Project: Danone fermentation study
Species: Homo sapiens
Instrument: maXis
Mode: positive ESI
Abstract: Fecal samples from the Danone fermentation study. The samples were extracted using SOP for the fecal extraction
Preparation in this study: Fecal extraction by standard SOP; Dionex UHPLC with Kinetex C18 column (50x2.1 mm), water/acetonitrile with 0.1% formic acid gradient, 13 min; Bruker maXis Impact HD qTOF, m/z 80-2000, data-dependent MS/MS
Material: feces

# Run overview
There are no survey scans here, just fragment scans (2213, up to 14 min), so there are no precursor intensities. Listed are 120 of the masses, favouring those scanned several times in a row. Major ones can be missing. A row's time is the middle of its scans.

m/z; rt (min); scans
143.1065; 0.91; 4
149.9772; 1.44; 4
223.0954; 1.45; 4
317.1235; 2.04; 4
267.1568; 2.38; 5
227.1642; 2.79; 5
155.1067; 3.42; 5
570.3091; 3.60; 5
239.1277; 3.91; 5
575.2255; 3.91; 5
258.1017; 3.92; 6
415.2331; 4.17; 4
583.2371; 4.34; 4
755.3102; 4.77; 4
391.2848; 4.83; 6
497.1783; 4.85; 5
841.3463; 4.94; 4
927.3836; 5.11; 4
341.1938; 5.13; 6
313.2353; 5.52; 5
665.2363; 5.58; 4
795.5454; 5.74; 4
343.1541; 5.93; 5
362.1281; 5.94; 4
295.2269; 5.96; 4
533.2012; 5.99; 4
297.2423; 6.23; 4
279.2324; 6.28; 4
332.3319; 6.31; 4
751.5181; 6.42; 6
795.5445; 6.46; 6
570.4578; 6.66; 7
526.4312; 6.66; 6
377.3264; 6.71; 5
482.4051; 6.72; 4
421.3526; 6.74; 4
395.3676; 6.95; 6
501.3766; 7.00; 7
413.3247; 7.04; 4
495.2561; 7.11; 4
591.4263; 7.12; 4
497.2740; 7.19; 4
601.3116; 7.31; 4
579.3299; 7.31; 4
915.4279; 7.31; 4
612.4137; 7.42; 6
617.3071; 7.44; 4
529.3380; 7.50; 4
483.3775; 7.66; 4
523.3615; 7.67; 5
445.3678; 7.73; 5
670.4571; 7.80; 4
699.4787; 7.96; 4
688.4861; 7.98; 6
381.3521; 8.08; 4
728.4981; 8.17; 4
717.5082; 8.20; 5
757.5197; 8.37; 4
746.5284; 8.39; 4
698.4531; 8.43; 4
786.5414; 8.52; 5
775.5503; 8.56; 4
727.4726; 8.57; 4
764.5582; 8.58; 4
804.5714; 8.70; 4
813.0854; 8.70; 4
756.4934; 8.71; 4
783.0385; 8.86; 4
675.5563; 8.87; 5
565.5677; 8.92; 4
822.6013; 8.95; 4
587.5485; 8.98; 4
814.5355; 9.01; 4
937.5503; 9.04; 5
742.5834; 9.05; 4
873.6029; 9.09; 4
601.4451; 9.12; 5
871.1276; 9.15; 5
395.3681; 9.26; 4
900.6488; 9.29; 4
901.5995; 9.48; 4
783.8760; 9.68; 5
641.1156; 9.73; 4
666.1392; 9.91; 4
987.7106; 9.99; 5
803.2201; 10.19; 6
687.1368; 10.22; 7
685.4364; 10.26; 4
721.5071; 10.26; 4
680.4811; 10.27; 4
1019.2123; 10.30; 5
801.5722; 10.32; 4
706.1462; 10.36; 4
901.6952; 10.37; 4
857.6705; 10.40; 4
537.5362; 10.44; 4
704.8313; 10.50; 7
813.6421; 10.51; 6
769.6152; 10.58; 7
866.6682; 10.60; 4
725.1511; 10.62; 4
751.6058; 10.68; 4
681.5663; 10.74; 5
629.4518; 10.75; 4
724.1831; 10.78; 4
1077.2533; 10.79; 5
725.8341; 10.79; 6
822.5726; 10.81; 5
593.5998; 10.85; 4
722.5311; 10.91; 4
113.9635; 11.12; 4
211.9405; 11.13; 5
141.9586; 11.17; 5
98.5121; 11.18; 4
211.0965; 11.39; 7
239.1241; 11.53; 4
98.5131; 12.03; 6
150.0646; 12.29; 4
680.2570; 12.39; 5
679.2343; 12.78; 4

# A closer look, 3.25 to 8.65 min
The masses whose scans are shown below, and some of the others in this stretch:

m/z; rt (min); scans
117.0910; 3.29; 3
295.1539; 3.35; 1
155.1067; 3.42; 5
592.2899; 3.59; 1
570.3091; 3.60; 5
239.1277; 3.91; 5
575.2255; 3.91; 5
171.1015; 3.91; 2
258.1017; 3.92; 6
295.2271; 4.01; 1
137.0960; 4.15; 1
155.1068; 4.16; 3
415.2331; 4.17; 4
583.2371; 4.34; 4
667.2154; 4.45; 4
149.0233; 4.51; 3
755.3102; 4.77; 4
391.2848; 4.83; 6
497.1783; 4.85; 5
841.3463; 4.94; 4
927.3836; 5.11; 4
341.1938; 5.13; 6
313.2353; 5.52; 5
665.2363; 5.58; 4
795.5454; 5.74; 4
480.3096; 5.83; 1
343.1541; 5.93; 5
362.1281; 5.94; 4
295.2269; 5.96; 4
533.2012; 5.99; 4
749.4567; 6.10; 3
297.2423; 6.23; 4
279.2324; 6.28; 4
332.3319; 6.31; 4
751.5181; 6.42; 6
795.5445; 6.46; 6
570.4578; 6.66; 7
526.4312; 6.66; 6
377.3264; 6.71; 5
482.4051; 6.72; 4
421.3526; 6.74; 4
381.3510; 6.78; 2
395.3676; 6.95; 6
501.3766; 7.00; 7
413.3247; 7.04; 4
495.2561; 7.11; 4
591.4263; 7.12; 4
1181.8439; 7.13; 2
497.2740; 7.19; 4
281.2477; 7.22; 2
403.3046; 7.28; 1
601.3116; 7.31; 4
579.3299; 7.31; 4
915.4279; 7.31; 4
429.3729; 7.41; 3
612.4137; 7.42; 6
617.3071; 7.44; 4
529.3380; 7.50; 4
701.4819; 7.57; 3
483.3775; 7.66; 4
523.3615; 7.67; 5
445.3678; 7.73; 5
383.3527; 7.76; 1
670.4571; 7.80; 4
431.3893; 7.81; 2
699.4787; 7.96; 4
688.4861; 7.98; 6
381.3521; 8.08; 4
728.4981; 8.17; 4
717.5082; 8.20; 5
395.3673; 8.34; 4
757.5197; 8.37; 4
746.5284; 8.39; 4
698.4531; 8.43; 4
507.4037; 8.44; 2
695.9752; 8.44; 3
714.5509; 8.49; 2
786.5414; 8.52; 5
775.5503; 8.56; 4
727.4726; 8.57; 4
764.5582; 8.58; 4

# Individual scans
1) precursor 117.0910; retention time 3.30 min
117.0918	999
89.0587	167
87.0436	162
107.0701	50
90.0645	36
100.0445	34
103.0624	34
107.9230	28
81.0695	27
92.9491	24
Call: Ion C6H13O2+, likely [M+H]+ of C6H12O2; structure open.
Annotated peaks: 81.0695 C6H9+ loss of 2 H2O; 87.0436 C4H7O2+ loss of C2H6; 89.0587 C4H9O2+ loss of C2H4; 117.0918 C6H13O2+ precursor
Chance of each structure for C6H12O2 [M+H]+: 0.15 hexanoate, CCCCCC(=O)O; 0.07 4-Methylvaleric acid, CC(C)CCC(=O)O; 0.05 2-Methylvaleric Acid, CCCC(C)C(=O)O; 0.05 Butyl acetate, CCCCOC(C)=O; 0.05 ethyl butanoate, CCCC(=O)OCC; 0.63 none of these

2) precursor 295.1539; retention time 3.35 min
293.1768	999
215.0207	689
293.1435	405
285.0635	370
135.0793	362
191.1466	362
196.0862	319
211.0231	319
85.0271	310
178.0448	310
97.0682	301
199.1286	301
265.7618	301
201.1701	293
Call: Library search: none. No confident formula.

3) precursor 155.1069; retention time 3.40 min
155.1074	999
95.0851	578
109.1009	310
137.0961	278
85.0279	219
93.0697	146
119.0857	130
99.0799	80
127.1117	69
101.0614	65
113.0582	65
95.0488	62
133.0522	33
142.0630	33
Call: Composition C9H15O2+; not identified further.
Annotated peaks: 85.0279 C4H5O2+ loss of C5H10; 93.0697 C7H9+ loss of C2H6O2; 95.0488 C6H7O+ loss of C3H8O; 95.0851 C7H11+ loss of C2H4O2; 99.0799 C6H11O+ loss of C3H4O; 109.1009 C8H13+ loss of CH2O2; 119.0857 C9H11+ loss of 2 H2O; 127.1117 C8H15O+ loss of CO; 137.0961 C9H13O+ loss of H2O; 155.1074 C9H15O2+ precursor

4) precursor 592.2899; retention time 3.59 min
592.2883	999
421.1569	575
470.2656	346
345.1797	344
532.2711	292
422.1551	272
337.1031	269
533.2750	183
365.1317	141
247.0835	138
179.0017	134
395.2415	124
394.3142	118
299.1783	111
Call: Ion C29H47NNaO8S+, likely [M+Na]+ of C29H47NO8S; structure open. A better scan would help confirm this.
Annotated peaks: 179.0017 C5H7O5S+; 345.1797 C16H27NO7+•; 533.2750 C27H44NNaO6S+•; 592.2883 C29H47NNaO8S+ precursor

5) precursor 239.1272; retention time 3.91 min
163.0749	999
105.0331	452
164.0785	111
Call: Ion C13H19O4+, likely [M+H]+ of C13H18O4; structure open.
Annotated peaks: 105.0331 C7H5O+ loss of C6H14O3; 163.0749 C10H11O2+ loss of C3H8O2

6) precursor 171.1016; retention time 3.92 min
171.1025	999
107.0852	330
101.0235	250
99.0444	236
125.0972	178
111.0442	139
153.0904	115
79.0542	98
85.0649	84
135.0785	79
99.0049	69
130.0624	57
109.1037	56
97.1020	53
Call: Ion C9H15O3+, likely [M+H]+ of C9H14O3; structure open.
Annotated peaks: 79.0542 C6H7+ loss of C3H8O3; 85.0649 C5H9O+ loss of C4H6O2; 97.1020 C7H13+ loss of C2H2O3; 99.0444 C5H7O2+ loss of C4H8O; 101.0235 C4H5O3+ loss of C5H10; 107.0852 C8H11+ loss of CH2O2 + H2O; 111.0442 C6H7O2+ loss of C3H8O; 153.0904 C9H13O2+ loss of H2O; 171.1025 C9H15O3+ precursor

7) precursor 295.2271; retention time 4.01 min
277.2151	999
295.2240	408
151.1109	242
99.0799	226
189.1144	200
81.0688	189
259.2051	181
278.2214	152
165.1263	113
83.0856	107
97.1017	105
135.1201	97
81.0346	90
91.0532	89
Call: Composition C18H31O3+; not identified further.
Annotated peaks: 81.0688 C6H9+; 83.0856 C6H11+; 91.0532 C7H7+; 97.1017 C7H13+ loss of C11H18O3; 99.0799 C6H11O+ loss of C12H20O2; 151.1109 C10H15O+ loss of C8H16O2; 165.1263 C11H17O+ loss of C7H14O2; 259.2051 C18H27O+ loss of 2 H2O; 277.2151 C18H29O2+ loss of H2O; 295.2240 C18H31O3+ precursor

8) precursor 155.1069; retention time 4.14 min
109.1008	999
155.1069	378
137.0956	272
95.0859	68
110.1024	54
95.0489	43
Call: Ion C9H15O2+, likely [M+H]+ of C9H14O2; structure open.
Annotated peaks: 95.0489 C6H7O+ loss of C3H8O; 95.0859 C7H11+ loss of C2H4O2; 109.1008 C8H13+ loss of CH2O2; 137.0956 C9H13O+ loss of H2O; 155.1069 C9H15O2+ precursor
Chance of each structure for C9H14O2 [M+H]+: 0.43 2-nonen-4-olide, CCCCCC1C=CC(=O)O1; 0.05 2-butan-2-yl-2,3-dihydropyran-6-one, CCC(C)C1CC=CC(=O)O1; 0.03 2-butyl-3-methyl-2H-furan-5-one, CCCCC1OC(=O)C=C1C; 0.49 none of these

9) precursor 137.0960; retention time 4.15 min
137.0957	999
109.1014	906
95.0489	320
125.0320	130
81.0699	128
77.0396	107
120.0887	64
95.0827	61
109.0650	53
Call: Comes out with scan 8, and the two masses fit one molecule, C9H14O2, as [M+H]+ there and [M+H-H2O]+ here. That would make the ion C9H13O+.
Annotated peaks: 81.0699 C6H9+ loss of C3H4O; 95.0489 C6H7O+ loss of C3H6; 109.0650 C7H9O+ loss of C2H4; 109.1014 C8H13+ loss of CO; 137.0957 C9H13O+ precursor

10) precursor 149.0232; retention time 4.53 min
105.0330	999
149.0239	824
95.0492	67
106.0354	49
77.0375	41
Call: Composition C8H5O3+; not identified further.
Annotated peaks: 77.0375 C6H5+ loss of C2O3; 105.0330 C7H5O+ loss of CO2; 149.0239 C8H5O3+ precursor

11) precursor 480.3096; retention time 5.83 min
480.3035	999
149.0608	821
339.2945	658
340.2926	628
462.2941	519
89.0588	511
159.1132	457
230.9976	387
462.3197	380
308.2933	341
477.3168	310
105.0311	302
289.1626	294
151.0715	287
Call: Composition C23H47NO7P+; not identified further. A better scan would help confirm this.

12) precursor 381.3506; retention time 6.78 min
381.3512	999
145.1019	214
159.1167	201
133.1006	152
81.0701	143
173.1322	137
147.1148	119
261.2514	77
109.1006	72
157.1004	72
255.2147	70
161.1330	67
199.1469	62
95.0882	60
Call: Composition C28H45+; not identified further.
Annotated peaks: 81.0701 C6H9+; 109.1006 C8H13+; 133.1006 C10H13+; 145.1019 C11H13+; 157.1004 C12H13+; 159.1167 C12H15+; 161.1330 C12H17+; 173.1322 C13H17+; 199.1469 C15H19+ loss of C13H26; 381.3512 C28H45+ precursor

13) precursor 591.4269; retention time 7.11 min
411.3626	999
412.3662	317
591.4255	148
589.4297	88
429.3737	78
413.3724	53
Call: Ion C35H59O7+, likely [M+H]+ of C35H58O7; structure open.
Annotated peaks: 411.3626 C29H47O+ loss of C6H12O6; 429.3737 C29H49O2+ loss of C6H10O5; 591.4255 C35H59O7+ precursor
Chance of each structure for C35H58O7 [M+H]+: 0.47 CCC(CCC(C)C1CCC2C3C(=O)C=C4CC(OC5OC(CO)C(O)C(O)C5O)CCC4(C)C3CCC12C)C(C)C; 0.53 none of these

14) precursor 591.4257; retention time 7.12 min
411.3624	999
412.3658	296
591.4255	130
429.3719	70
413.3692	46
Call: Ion C35H59O7+, likely [M+H]+ of C35H58O7; structure open.
Annotated peaks: 411.3624 C29H47O+ loss of C6H12O6; 429.3719 C29H49O2+ loss of C6H10O5; 591.4255 C35H59O7+ precursor
Chance of each structure for C35H58O7 [M+H]+: 0.47 CCC(CCC(C)C1CCC2C3C(=O)C=C4CC(OC5OC(CO)C(O)C(O)C5O)CCC4(C)C3CCC12C)C(C)C; 0.53 none of these

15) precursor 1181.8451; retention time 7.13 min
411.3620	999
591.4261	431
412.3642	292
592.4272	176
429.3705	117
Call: Appears at about the same time as scan 13, and together they fit one molecule, C35H58O7, as [M+H]+ there and [2M+H]+ here. That would make the ion C70H117O14+.
Annotated peaks: 411.3620 C29H47O+; 429.3705 C29H49O2+

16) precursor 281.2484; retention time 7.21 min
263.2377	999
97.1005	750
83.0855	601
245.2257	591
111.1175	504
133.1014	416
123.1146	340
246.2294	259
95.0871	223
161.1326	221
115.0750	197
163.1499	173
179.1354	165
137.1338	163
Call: Composition C18H33O2+; not identified further. Class: Fatty Acyls.
Annotated peaks: 83.0855 C6H11+ loss of C12H22O2; 97.1005 C7H13+ loss of C11H20O2; 111.1175 C8H15+ loss of C10H18O2; 115.0750 C6H11O2+ loss of C12H22; 133.1014 C10H13+; 245.2257 C18H29+ loss of 2 H2O; 263.2377 C18H31O+ loss of H2O

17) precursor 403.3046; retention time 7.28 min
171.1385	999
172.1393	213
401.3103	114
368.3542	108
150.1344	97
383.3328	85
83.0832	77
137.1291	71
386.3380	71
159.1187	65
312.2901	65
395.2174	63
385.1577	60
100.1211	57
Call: [M+H]+ of C22H42O6; a weak lead is Triethylene glycol bis(2-ethylhexanoate), CCCCC(CC)C(=O)OCCOCCOCCOC(=O)C(CC)CCCC or something close to it.
Annotated peaks: 171.1385 C10H19O2+
Chance of each structure for C22H42O6 [M+H]+: 0.27 Triethylene glycol bis(2-ethylhexanoate), CCCCC(CC)C(=O)OCCOCCOCCOC(=O)C(CC)CCCC; 0.73 none of these

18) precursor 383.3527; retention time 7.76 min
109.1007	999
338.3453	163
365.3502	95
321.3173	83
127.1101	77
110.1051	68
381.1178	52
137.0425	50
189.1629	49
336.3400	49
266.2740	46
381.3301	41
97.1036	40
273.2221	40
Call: Composition C24H47O3+; not identified further.
Annotated peaks: 109.1007 C8H13+; 189.1629 C14H21+

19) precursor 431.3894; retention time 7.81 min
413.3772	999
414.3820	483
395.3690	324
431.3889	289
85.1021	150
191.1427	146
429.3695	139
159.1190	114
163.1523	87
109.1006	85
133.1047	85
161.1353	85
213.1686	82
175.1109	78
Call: Composition C29H51O2+; not identified further.
Annotated peaks: 109.1006 C8H13+; 175.1109 C12H15O+; 191.1427 C13H19O+; 395.3690 C29H47+ loss of 2 H2O; 413.3772 C29H49O+ loss of H2O; 431.3889 C29H51O2+ precursor

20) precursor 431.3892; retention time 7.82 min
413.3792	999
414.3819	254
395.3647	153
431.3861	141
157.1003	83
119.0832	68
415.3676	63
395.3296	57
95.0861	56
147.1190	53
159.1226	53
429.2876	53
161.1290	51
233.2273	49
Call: Composition C29H51O2+; not identified further.
Annotated peaks: 95.0861 C7H11+; 157.1003 C12H13+; 233.2273 C17H29+ loss of C12H22O2; 395.3647 C29H47+ loss of 2 H2O; 413.3792 C29H49O+ loss of H2O; 431.3861 C29H51O2+ precursor

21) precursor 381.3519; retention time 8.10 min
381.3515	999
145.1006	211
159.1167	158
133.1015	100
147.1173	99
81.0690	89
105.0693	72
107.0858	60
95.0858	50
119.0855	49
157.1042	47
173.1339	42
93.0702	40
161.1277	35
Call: Composition C28H45+; not identified further. Class: Steroids and steroid derivatives.
Annotated peaks: 81.0690 C6H9+; 93.0702 C7H9+; 95.0858 C7H11+; 105.0693 C8H9+; 107.0858 C8H11+; 119.0855 C9H11+; 133.1015 C10H13+; 145.1006 C11H13+; 147.1173 C11H15+; 159.1167 C12H15+; 381.3515 C28H45+ precursor

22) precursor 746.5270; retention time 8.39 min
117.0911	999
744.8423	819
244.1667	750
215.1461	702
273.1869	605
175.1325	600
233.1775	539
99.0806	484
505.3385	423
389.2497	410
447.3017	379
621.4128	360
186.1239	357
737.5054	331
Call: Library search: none. No confident formula. Small ions: 117.0911 C6H13O2+, 99.0806 C6H11O+.

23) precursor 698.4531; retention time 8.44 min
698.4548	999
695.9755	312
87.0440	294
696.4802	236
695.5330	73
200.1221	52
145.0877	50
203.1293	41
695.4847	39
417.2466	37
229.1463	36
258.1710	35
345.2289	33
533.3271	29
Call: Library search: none. No confident formula. Small ions: 87.0440 C4H7O2+.

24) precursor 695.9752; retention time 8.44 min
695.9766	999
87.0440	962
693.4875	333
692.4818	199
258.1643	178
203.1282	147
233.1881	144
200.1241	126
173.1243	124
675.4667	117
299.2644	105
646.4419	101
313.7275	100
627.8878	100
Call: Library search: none. No confident formula. Small ions: 87.0440 C4H7O2+.

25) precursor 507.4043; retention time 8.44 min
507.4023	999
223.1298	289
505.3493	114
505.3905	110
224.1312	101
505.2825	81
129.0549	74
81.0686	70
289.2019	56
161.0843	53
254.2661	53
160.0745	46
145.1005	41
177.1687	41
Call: Best ion formula, uncertain: C29H56NaO5+. A better scan would help confirm this.

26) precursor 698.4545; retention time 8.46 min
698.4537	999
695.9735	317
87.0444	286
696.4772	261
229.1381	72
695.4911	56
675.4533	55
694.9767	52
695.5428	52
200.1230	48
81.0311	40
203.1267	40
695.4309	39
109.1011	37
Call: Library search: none. No confident formula. Small ions: 109.1011 C8H13+, 87.0444 C4H7O2+.

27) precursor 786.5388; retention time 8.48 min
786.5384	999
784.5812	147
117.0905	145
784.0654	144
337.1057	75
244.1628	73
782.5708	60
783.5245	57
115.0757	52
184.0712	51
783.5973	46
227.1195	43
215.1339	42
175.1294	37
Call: Best ion formula, uncertain: C46H77NO7P+. A better scan would help confirm this.

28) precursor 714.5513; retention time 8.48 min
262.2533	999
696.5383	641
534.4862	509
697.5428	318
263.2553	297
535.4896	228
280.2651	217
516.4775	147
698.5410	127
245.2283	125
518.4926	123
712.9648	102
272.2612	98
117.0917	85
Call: A weak lead: HexCer 34:2;O3, C40H75NO9, [M+H]+.
Annotated peaks: 117.0917 C6H13O2+; 262.2533 C18H32N+; 516.4775 C34H62NO2+ loss of C6H14O7; 518.4926 C34H64NO2+ loss of C6H12O7; 534.4862 C34H64NO3+ loss of C6H12O6; 696.5383 C40H74NO8+ loss of H2O

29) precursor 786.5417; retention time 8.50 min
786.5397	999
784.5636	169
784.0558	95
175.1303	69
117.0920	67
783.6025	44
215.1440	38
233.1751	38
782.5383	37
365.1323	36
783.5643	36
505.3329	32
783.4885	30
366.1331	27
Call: Best ion formula, uncertain: C46H77NO7P+. A better scan would help confirm this.

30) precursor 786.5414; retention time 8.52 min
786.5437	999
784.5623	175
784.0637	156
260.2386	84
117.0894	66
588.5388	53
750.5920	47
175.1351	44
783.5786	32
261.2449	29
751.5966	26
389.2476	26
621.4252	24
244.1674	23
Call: Best ion formula, uncertain: C46H77NO7P+. A better scan would help confirm this.

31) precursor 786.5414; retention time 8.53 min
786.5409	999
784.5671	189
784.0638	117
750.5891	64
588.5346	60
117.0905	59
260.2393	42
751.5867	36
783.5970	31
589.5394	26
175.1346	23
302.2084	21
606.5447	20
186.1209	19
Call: Best ion formula, uncertain: C46H77NO7P+. A better scan would help confirm this.

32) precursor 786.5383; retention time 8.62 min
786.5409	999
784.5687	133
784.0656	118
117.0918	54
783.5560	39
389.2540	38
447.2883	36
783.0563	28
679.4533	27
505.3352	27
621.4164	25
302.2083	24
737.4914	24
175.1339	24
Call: Best ion formula, uncertain: C44H78NNaO7P+. This ion alone may not settle the call.

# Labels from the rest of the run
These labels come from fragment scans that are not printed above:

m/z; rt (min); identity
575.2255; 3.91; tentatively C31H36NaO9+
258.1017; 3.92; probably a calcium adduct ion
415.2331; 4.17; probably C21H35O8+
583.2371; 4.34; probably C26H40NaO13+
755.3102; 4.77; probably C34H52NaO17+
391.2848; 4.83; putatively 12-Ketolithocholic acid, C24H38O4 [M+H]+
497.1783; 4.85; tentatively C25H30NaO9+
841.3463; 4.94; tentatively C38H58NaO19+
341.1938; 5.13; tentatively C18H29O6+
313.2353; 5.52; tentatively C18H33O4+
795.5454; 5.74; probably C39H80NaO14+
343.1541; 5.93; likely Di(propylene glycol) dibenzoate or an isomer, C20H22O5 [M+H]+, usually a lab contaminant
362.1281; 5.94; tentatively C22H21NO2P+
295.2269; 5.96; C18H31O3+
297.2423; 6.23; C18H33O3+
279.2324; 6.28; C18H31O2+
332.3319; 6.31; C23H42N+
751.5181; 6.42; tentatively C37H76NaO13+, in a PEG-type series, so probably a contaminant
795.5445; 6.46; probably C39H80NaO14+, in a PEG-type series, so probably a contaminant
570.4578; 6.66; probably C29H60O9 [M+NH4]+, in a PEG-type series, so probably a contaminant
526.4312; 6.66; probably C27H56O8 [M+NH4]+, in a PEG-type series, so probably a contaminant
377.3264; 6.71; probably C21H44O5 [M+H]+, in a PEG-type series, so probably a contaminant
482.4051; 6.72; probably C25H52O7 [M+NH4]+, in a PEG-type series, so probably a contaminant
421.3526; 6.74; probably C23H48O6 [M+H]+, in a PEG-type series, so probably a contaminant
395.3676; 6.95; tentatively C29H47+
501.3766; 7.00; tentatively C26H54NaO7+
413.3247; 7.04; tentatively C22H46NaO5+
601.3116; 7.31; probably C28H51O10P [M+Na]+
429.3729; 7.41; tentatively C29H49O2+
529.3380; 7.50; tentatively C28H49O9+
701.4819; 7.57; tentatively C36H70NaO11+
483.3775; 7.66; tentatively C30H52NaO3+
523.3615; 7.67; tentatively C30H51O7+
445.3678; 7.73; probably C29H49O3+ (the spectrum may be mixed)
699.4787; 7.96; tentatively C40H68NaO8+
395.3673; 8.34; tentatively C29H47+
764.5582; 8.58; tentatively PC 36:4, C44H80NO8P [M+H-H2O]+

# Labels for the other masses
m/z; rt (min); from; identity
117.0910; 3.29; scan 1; probably C6H12O2 [M+H]+
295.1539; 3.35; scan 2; not assigned
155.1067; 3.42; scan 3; C9H15O2+
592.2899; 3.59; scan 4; probably C29H47NO8S [M+Na]+
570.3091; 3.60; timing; probably [M+H]+ of the molecule that gives 592.2899 (C29H47NO8S)
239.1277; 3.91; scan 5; probably C13H18O4 [M+H]+
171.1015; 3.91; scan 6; probably C9H14O3 [M+H]+
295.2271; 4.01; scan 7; C18H31O3+
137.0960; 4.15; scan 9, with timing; probably [M+H-H2O]+ of the molecule that gives 155.1068 (C9H14O2)
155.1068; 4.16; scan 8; probably C9H14O2 [M+H]+
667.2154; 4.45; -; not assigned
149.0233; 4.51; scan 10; C8H5O3+
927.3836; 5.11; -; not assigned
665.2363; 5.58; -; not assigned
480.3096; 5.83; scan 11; probably C23H47NO7P+
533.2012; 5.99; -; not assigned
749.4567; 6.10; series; likely a PEG-type polymer or detergent, in a series with steps of C2H4O
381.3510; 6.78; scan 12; C28H45+
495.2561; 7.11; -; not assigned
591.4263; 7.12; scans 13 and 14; probably C35H58O7 [M+H]+
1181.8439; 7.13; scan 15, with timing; probably [2M+H]+ of the molecule that gives 591.4263 (C35H58O7)
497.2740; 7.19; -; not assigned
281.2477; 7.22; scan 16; C18H33O2+
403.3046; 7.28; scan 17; tentatively Triethylene glycol bis(2-ethylhexanoate) or an isomer, C22H42O6 [M+H]+, usually a lab contaminant
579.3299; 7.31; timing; probably [M+H]+ of the molecule that gives 601.3116 (C28H51O10P)
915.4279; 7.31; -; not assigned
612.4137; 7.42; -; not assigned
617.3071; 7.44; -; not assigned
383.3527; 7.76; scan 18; C24H47O3+
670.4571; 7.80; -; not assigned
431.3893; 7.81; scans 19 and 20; C29H51O2+
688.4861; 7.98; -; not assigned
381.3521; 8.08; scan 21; C28H45+
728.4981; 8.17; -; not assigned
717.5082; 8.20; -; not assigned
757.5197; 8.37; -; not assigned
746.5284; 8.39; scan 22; not assigned
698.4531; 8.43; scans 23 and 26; not assigned
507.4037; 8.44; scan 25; tentatively C29H56NaO5+
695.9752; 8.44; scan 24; not assigned
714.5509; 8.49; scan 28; tentatively HexCer 34:2;O3, C40H75NO9 [M+H]+
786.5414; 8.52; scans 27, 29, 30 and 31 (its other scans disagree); tentatively C46H77NO7P+
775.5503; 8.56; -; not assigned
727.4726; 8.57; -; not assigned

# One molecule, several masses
- At 3.59 min, 2 masses probably come from one molecule, C29H47NO8S: 592.2899 [M+Na]+ and 570.3091 [M+H]+.
- At 4.16 min, 2 masses probably come from one molecule, C9H14O2: 155.1068 [M+H]+ and 137.0960 [M+H-H2O]+.
- At 7.12 min, 2 masses probably come from one molecule, C35H58O7: 591.4263 [M+H]+ and 1181.8439 [2M+H]+.
- At 7.31 min, 2 masses probably come from one molecule, C28H51O10P: 601.3116 [M+Na]+ and 579.3299 [M+H]+.